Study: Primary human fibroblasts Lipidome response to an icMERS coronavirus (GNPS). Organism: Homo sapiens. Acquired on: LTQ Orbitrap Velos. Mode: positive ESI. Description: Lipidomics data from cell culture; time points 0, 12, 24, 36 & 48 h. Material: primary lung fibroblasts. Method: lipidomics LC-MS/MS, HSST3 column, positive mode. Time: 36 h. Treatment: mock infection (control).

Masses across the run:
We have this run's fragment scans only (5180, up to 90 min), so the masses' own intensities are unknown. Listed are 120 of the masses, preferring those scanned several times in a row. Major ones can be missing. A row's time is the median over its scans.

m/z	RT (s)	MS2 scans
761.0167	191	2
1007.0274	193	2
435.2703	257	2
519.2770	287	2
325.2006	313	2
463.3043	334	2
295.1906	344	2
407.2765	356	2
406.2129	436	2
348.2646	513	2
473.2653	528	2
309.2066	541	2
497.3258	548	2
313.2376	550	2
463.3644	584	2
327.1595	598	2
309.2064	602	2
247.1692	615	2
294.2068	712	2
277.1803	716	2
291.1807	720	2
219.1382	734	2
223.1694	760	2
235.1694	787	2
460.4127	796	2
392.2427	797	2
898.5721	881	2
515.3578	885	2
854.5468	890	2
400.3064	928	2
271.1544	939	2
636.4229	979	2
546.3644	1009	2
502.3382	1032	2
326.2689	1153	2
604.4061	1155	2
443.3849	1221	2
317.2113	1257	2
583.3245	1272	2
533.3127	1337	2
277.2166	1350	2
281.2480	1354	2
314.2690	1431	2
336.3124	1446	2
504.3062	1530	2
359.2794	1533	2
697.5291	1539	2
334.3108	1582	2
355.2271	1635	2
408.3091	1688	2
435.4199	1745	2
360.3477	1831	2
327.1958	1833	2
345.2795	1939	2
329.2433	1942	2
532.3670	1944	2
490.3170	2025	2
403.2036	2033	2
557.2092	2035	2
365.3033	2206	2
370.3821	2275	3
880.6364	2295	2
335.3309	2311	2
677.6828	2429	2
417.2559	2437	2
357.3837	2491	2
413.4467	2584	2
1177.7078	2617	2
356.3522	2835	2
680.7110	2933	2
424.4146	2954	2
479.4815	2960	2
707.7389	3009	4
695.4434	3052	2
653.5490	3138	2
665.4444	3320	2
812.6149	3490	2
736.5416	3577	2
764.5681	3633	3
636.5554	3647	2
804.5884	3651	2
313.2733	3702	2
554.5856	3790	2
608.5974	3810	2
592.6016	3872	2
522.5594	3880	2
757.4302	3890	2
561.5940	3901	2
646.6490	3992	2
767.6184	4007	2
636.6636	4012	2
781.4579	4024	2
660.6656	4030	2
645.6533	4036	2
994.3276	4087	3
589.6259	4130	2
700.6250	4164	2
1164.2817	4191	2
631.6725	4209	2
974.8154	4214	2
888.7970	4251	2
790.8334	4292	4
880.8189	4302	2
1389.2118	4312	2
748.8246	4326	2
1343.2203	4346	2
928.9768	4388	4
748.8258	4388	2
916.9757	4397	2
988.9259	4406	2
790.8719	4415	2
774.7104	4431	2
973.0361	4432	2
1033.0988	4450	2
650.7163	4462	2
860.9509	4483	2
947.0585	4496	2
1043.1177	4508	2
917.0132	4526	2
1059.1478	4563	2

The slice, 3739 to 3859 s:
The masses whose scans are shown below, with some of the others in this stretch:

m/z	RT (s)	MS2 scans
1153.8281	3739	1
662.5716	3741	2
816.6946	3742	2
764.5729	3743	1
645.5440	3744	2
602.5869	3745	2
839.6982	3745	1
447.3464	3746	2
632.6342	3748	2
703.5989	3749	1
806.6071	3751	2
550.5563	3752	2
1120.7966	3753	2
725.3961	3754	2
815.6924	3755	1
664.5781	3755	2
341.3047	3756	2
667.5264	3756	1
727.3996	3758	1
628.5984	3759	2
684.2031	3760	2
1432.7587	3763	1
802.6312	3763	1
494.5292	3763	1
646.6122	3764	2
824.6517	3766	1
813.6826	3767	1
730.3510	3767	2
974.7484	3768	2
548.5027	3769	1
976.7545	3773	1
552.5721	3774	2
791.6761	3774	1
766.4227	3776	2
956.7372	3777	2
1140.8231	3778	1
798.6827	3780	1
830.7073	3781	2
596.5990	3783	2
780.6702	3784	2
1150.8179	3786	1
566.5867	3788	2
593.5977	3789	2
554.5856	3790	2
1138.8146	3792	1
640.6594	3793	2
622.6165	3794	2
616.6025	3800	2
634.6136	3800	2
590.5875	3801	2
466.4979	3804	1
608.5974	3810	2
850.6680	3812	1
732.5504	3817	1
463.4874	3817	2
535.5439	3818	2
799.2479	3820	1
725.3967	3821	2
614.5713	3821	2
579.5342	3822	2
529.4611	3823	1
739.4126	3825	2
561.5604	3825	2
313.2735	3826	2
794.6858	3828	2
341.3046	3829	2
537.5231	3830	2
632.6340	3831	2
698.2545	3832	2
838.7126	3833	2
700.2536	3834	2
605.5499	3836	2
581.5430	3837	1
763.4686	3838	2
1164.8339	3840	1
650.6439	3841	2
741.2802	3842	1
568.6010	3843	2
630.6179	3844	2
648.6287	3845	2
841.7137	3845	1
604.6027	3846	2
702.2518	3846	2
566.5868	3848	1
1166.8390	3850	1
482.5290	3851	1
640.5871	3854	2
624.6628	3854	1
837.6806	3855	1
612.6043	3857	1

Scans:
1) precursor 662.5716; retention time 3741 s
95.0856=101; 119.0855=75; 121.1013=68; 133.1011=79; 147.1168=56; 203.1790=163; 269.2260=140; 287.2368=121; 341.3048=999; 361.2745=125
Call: Likely formula C41H72O5 ([M+NH4]+, ion C41H76NO5+). (p = 0.98). Class: Glycerolipids.
Assigned peaks: 361.2745 = C23H37O3+; 341.3048 = C21H41O3+; 287.2368 = C20H31O+; 269.2260 = C20H29+; 203.1790 = C15H23+; 147.1168 = C11H15+; 133.1011 = C10H13+; 121.1013 = C9H13+; 119.0855 = C9H11+; 95.0856 = C7H11+

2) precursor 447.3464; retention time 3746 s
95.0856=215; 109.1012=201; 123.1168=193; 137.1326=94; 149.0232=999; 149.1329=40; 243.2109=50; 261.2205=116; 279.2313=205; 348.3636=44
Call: Likely formula C28H46O4 ([M+H]+, ion C28H47O4+). (p = 1.00).
Assigned peaks: 279.2313 = C18H31O2+; 261.2205 = C18H29O+; 243.2109 = C18H27+; 149.0232 = C8H5O3+; 137.1326 = C10H17+; 123.1168 = C9H15+; 109.1012 = C8H13+; 95.0856 = C7H11+

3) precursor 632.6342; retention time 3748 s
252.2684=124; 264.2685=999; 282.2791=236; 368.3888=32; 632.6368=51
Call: Lipid: Cer 18:1;O2/24:0 (C42H83NO3, [M+H-H2O]+).
Assigned peaks: 632.6368 = C42H82NO2+ (precursor); 282.2791 = C18H36NO+; 264.2685 = C18H34N+; 252.2684 = C17H34N+

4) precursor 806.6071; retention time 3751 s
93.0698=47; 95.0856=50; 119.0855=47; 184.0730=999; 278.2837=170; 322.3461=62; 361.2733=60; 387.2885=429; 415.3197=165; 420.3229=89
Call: Tentative composition C47H85NO7P+. (p = 0.69).
Assigned peaks: 415.3197 = C27H43O3+; 387.2885 = C25H39O3+; 361.2733 = C23H37O3+; 322.3461 = C22H44N+; 278.2837 = C19H36N+; 184.0730 = C5H15NO4P+; 119.0855 = C9H11+; 95.0856 = C7H11+; 93.0698 = C7H9+

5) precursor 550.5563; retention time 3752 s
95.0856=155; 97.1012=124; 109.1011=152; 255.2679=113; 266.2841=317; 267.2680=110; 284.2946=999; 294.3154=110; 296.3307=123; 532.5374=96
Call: The ion is C36H72NO2+. (p = 1.00). Class: Sphingolipids.
Assigned peaks: 296.3307 = C20H42N+; 294.3154 = C20H40N+; 284.2946 = C18H38NO+; 267.2680 = C18H35O+; 266.2841 = C18H36N+; 255.2679 = C17H35O+; 109.1011 = C8H13+; 97.1012 = C7H13+; 95.0856 = C7H11+

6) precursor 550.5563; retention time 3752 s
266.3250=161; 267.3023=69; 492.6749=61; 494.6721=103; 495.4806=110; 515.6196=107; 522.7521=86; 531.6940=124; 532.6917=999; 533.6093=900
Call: The ion is C36H72NO2+. This scan alone may not settle the call.

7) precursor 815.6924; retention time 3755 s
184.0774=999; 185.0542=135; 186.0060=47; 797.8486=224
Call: Tentative composition C47H94N2O6P+. What was isolated is the M+2 isotope of that ion.

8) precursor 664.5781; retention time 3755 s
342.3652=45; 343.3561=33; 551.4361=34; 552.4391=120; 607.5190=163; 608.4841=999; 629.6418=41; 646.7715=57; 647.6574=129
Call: Tentative composition C41H76NO5+. What was isolated is the M+2 isotope of that ion.

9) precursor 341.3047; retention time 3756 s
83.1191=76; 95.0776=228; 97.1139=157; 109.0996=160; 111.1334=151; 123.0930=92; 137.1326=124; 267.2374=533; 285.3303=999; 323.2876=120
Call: Tentative composition C21H41O3+. May be an in-source fragment.

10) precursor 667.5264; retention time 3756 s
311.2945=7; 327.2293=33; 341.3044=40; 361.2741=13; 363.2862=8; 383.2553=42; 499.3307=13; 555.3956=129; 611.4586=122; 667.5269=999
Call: The ion is C41H72NaO5+.

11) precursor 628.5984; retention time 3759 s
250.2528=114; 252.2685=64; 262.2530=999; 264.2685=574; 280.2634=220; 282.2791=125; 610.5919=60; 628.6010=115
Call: Likely formula C42H79NO3 ([M+H-H2O]+, ion C42H78NO2+). This scan alone may not settle the call. (p = 0.71).
Assigned peaks: 628.6010 = C42H78NO2+ (precursor); 610.5919 = C42H76NO+ (loss of H2O); 282.2791 = C18H36NO+; 280.2634 = C18H34NO+; 264.2685 = C18H34N+; 262.2530 = C18H32N+; 252.2685 = C17H34N+; 250.2528 = C17H32N+

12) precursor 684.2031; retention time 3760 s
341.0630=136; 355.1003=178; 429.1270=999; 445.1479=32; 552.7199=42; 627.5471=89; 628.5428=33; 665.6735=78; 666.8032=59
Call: Likely siloxane background ion. This scan alone may not settle the call. (p = 0.93)

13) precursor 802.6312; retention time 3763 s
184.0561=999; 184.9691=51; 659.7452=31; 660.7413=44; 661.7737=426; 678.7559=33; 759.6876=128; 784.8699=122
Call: Tentative composition C45H89NO8P+.

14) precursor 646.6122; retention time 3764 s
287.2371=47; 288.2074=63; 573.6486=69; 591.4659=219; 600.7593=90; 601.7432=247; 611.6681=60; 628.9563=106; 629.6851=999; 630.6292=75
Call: Tentative composition C42H80NO3+. This scan alone may not settle the call. Much of the strong signal is not assigned to this ion.

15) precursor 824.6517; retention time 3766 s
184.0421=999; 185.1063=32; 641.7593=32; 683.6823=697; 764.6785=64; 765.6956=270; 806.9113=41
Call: Tentative composition C48H91NO7P+. This scan alone may not settle the call.

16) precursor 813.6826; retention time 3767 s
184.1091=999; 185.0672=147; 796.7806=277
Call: Tentatively the lipid SM 42:2;O2 (C47H93N2O6P, [M+H]+). (p = 0.54).
Assigned peaks: 185.0672 = C4H14N2O4P+; 184.1091 = C6H19NO3P+

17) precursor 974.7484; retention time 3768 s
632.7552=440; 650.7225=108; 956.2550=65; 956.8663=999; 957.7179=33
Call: The ion is C54H104NO13+. This scan alone may not settle the call. Much of the strong signal is not assigned to this ion.

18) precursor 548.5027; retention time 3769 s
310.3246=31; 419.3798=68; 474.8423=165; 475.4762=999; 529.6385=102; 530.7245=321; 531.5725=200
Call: Probably Cer 35:3;O2, C35H65NO3, as [M+H]+. This scan alone may not settle the call. (p = 0.73)

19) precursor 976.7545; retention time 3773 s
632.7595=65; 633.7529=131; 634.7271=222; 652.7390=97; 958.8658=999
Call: Tentative composition C54H104NO13+. What was isolated is the M+2 isotope of that ion.

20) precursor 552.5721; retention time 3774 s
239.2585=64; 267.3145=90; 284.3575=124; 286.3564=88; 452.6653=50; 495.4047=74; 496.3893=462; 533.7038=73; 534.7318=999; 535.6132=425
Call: Tentative composition C36H74NO2+. This scan alone may not settle the call.

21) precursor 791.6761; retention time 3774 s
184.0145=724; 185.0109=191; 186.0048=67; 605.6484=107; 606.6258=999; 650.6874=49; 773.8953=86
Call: Tentatively the lipid PC O-37:0 (C45H92NO7P, [M+H]+). What was isolated is the M+1 isotope of that ion. (p = 0.53)

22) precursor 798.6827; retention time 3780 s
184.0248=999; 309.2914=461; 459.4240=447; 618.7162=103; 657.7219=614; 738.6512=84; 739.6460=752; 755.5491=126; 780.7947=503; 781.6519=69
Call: Tentative composition C47H92NO8+. Another ion of the same compound would help confirm this.

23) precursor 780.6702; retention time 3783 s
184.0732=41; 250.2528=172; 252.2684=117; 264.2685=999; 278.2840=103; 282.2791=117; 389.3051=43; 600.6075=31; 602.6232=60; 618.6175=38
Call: Likely formula C47H91NO8 ([M+H-H2O]+, ion C47H90NO7+). (p = 0.98). Class: Sphingolipids.
Assigned peaks: 602.6232 = C41H80NO+; 389.3051 = C25H41O3+; 282.2791 = C18H36NO+; 278.2840 = C19H36N+; 264.2685 = C18H34N+; 252.2684 = C17H34N+; 250.2528 = C17H32N+

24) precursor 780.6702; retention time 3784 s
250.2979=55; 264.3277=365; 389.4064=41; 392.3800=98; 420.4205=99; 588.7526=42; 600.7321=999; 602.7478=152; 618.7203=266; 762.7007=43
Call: The ion is C47H90NO7+. This scan alone may not settle the call. Much of the strong signal is not assigned to this ion.

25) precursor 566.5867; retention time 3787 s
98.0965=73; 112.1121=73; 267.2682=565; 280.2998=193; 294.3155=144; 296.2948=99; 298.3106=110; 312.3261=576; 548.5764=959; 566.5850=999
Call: Likely formula C37H75NO2 ([M+H]+, ion C37H76NO2+). (p = 0.91).
Assigned peaks: 566.5850 = C37H76NO2+ (precursor); 548.5764 = C37H74NO+ (loss of H2O); 312.3261 = C20H42NO+; 298.3106 = C19H40NO+; 296.2948 = C19H38NO+; 294.3155 = C20H40N+; 280.2998 = C19H38N+; 267.2682 = C18H35O+; 112.1121 = C7H14N+; 98.0965 = C6H12N+

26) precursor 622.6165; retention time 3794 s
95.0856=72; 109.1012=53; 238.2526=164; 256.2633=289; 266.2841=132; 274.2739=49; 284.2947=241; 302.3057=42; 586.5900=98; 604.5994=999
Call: Likely formula C40H79NO3 ([M+H]+, ion C40H80NO3+). (p = 0.98). Class: Sphingolipids.
Assigned peaks: 604.5994 = C40H78NO2+ (loss of H2O); 586.5900 = C40H76NO+ (loss of 2 H2O); 302.3057 = C18H40NO2+; 284.2947 = C18H38NO+; 274.2739 = C16H36NO2+; 266.2841 = C18H36N+; 256.2633 = C16H34NO+; 238.2526 = C16H32N+; 109.1012 = C8H13+; 95.0856 = C7H11+

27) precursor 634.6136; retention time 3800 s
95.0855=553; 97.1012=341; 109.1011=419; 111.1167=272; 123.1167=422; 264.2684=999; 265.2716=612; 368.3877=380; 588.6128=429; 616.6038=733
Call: ceramide; Cer 18:1;O2/23:1; C41H79NO3; [M+H]+.
Assigned peaks: 616.6038 = C41H78NO2+ (loss of H2O); 368.3877 = C24H50NO+; 264.2684 = C18H34N+; 123.1167 = C9H15+; 111.1167 = C8H15+; 109.1011 = C8H13+; 97.1012 = C7H13+; 95.0855 = C7H11+

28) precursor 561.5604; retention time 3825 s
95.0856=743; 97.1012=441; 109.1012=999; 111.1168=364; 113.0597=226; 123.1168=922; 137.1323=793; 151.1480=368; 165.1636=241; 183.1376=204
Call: Tentative composition C38H73O2+. (p = 0.78).
Assigned peaks: 183.1376 = C11H19O2+; 165.1636 = C12H21+; 151.1480 = C11H19+; 137.1323 = C10H17+; 123.1168 = C9H15+; 113.0597 = C6H9O2+; 111.1168 = C8H15+; 109.1012 = C8H13+; 97.1012 = C7H13+; 95.0856 = C7H11+

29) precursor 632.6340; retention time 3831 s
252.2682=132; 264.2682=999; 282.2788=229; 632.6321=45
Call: [M+H-H2O]+ of Cer 18:1;O2/24:0, C42H83NO3 (rule-based lipid annotation).
Assigned peaks: 632.6321 = C42H82NO2+ (precursor); 282.2788 = C18H36NO+; 264.2682 = C18H34N+; 252.2682 = C17H34N+

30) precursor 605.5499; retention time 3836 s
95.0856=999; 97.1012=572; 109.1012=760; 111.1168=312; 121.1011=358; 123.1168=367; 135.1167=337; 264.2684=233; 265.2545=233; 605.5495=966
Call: The ion is C39H73O4+. (p = 1.00). Class: Glycerolipids.
Assigned peaks: 605.5495 = C39H73O4+ (precursor); 135.1167 = C10H15+; 123.1168 = C9H15+; 121.1011 = C9H13+; 111.1168 = C8H15+; 109.1012 = C8H13+; 97.1012 = C7H13+; 95.0856 = C7H11+

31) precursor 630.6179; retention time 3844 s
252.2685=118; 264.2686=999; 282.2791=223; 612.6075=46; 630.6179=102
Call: The ion is C42H80NO2+. (p = 1.00). Class: Sphingolipids.
Assigned peaks: 630.6179 = C42H80NO2+ (precursor); 612.6075 = C42H78NO+ (loss of H2O); 282.2791 = C18H36NO+; 264.2686 = C18H34N+; 252.2685 = C17H34N+

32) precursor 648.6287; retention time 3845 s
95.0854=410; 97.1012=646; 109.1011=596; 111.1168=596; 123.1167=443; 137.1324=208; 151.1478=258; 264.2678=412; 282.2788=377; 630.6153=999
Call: Level 3: Cer 18:1;O2/24:1 | C42H81NO3 | [M+H]+.
Assigned peaks: 630.6153 = C42H80NO2+ (loss of H2O); 282.2788 = C18H36NO+; 264.2678 = C18H34N+; 151.1478 = C11H19+; 137.1324 = C10H17+; 123.1167 = C9H15+; 111.1168 = C8H15+; 109.1011 = C8H13+; 97.1012 = C7H13+; 95.0854 = C7H11+

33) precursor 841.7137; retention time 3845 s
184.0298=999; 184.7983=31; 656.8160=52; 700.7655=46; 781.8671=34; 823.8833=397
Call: Likely formula C49H97N2O6P ([M+H]+, ion C49H98N2O6P+). (p = 0.85) Class: Sphingolipids. This scan alone may not settle the call.

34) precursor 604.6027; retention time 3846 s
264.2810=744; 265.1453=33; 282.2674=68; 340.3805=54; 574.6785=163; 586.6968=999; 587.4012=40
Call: Tentative composition C40H78NO2+. This scan alone may not settle the call. Much of the strong signal is not assigned to this ion.

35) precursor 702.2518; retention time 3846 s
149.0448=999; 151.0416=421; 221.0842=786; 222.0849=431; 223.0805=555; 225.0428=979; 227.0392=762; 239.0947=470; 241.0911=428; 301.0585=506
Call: No confident formula. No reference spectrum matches.

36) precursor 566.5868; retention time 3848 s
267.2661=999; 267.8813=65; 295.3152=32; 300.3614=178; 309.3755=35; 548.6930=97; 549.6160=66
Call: Tentative composition C37H76NO2+. This scan alone may not settle the call. (p = 0.85).
Assigned peaks: 267.2661 = C18H35O+

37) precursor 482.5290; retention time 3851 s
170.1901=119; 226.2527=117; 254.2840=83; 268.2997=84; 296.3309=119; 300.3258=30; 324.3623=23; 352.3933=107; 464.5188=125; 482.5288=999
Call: Likely formula C32H67NO ([M+H]+, ion C32H68NO+). (p = 0.95). Class: Organonitrogen compounds.
Assigned peaks: 482.5288 = C32H68NO+ (precursor); 464.5188 = C32H66N+ (loss of H2O); 352.3933 = C24H50N+; 324.3623 = C22H46N+; 300.3258 = C19H42NO+; 296.3309 = C20H42N+; 268.2997 = C18H38N+; 254.2840 = C17H36N+; 226.2527 = C15H32N+; 170.1901 = C11H24N+
Possible structures for C32H67NO [M+H]+ (probability): 7% CCCCCCCCCCCCCCCCCC[NH+]([O-])CCCCCCCCCCCCCC (in silico); 6% N,N-dihexadecylhydroxylamine, CCCCCCCCCCCCCCCCN(O)CCCCCCCCCCCCCCCC; 87% other

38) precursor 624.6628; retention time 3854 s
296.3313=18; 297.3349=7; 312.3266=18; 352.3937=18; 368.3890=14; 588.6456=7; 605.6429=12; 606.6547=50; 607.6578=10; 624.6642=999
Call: Likely formula C41H85NO2 ([M+H]+, ion C41H86NO2+). (p = 0.72).
Assigned peaks: 624.6642 = C41H86NO2+ (precursor); 606.6547 = C41H84NO+ (loss of H2O); 588.6456 = C41H82N+ (loss of 2 H2O); 368.3890 = C24H50NO+; 352.3937 = C24H50N+; 312.3266 = C20H42NO+; 296.3313 = C20H42N+

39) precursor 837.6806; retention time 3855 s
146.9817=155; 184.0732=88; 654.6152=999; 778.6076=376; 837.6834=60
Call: Probably SM 42:1;O2, C47H95N2O6P, as [M+Na]+. (p = 0.83).
Assigned peaks: 837.6834 = C47H95N2NaO6P+ (precursor); 778.6076 = C44H86NNaO6P+ (loss of C3H9N); 146.9817 = C2H5NaO4P+

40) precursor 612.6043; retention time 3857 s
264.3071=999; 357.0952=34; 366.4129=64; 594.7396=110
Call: Tentative composition C42H78NO+. Another ion of the same compound would help confirm this. Much of the strong signal is not assigned to this ion.

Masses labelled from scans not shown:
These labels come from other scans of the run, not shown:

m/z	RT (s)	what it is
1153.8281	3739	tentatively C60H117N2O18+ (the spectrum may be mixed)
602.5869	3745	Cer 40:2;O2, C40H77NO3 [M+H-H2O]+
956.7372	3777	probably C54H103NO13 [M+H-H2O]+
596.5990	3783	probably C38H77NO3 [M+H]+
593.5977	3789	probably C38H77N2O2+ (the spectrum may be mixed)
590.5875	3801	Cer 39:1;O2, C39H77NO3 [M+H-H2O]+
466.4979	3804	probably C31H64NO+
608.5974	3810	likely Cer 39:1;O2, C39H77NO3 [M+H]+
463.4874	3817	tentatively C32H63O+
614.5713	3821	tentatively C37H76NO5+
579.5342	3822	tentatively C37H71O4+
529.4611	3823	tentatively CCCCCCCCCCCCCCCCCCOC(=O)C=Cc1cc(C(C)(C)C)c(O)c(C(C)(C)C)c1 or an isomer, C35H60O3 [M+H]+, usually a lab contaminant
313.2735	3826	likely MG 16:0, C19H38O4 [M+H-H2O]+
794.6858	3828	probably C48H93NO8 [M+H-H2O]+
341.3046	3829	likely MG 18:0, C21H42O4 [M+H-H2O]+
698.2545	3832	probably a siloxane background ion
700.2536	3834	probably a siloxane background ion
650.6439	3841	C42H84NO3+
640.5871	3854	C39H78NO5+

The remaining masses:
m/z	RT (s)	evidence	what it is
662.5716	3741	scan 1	probably C41H72O5 [M+NH4]+
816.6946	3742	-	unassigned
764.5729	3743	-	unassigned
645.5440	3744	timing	probably [M+H]+ of the molecule that gives 662.5716 (C41H72O5)
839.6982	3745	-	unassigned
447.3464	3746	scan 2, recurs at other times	probably C28H46O4 [M+H]+ (perhaps background, or a peak's tail)
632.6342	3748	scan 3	Cer 18:1;O2/24:0, C42H83NO3 [M+H-H2O]+
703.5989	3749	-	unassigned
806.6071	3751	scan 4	tentatively C47H85NO7P+
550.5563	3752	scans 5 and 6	C36H72NO2+
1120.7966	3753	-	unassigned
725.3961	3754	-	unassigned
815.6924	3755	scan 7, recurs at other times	perhaps an isotope peak of C47H94N2O6P+ (perhaps background, or a peak's tail)
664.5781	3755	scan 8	perhaps an isotope peak of C41H76NO5+
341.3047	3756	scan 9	tentatively C21H41O3+
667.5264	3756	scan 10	probably C41H72NaO5+
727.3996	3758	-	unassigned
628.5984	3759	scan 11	probably C42H79NO3 [M+H-H2O]+
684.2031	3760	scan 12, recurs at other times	probably a siloxane background ion (perhaps background, or a peak's tail)
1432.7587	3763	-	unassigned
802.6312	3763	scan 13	tentatively C45H89NO8P+
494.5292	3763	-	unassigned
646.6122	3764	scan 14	tentatively C42H80NO3+ (the spectrum may be mixed)
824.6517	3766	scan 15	tentatively C48H91NO7P+
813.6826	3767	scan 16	tentatively SM 42:2;O2, C47H93N2O6P [M+H]+
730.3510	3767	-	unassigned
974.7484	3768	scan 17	probably C54H104NO13+ (the spectrum may be mixed)
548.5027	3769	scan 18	likely Cer 35:3;O2, C35H65NO3 [M+H]+
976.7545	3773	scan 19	perhaps an isotope peak of C54H104NO13+
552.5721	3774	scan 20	tentatively C36H74NO2+
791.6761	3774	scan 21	perhaps an isotope peak of C45H93NO7P+
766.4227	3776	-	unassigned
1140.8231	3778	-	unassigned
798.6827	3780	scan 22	tentatively C47H92NO8+
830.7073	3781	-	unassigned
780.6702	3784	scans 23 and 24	probably C47H91NO8 [M+H-H2O]+
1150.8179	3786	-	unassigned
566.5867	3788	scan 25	probably C37H75NO2 [M+H]+
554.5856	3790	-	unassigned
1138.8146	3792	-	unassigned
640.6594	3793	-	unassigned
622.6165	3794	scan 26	probably C40H79NO3 [M+H]+
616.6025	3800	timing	probably [M+H-H2O]+ of the molecule that gives 634.6136 (Cer 18:1;O2/23:1)
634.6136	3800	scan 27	Cer 18:1;O2/23:1, C41H79NO3 [M+H]+
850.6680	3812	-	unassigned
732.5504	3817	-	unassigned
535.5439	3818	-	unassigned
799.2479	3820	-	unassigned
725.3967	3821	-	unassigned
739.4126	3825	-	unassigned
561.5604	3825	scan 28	tentatively C38H73O2+
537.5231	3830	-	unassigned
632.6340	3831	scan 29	Cer 18:1;O2/24:0, C42H83NO3 [M+H-H2O]+
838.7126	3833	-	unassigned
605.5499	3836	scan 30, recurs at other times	C39H73O4+ (perhaps background, or a peak's tail)
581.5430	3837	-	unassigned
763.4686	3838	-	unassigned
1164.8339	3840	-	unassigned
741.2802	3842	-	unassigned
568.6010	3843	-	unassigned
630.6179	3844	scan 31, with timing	probably [M+H-H2O]+ of the molecule that gives 648.6287 (Cer 18:1;O2/24:1)
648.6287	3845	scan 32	Cer 18:1;O2/24:1, C42H81NO3 [M+H]+
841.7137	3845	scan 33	probably C49H97N2O6P [M+H]+
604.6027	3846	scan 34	tentatively C40H78NO2+ (the spectrum may be mixed)
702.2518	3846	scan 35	unassigned
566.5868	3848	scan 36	tentatively C37H76NO2+
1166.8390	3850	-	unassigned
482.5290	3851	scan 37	probably C32H67NO [M+H]+
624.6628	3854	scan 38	probably C41H85NO2 [M+H]+
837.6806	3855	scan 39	likely SM 42:1;O2, C47H95N2O6P [M+Na]+
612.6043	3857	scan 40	tentatively C42H78NO+ (the spectrum may be mixed)

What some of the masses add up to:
- At 3741 s, 2 masses probably come from one molecule, C41H72O5: 662.5716 [M+NH4]+ and 645.5440 [M+H]+.
- At 3800 s, 2 masses probably come from one molecule, Cer 18:1;O2/23:1 (C41H79NO3): 634.6136 [M+H]+ and 616.6025 [M+H-H2O]+.
- At 3845 s, 2 masses probably come from one molecule, Cer 18:1;O2/24:1 (C42H81NO3): 648.6287 [M+H]+ and 630.6179 [M+H-H2O]+.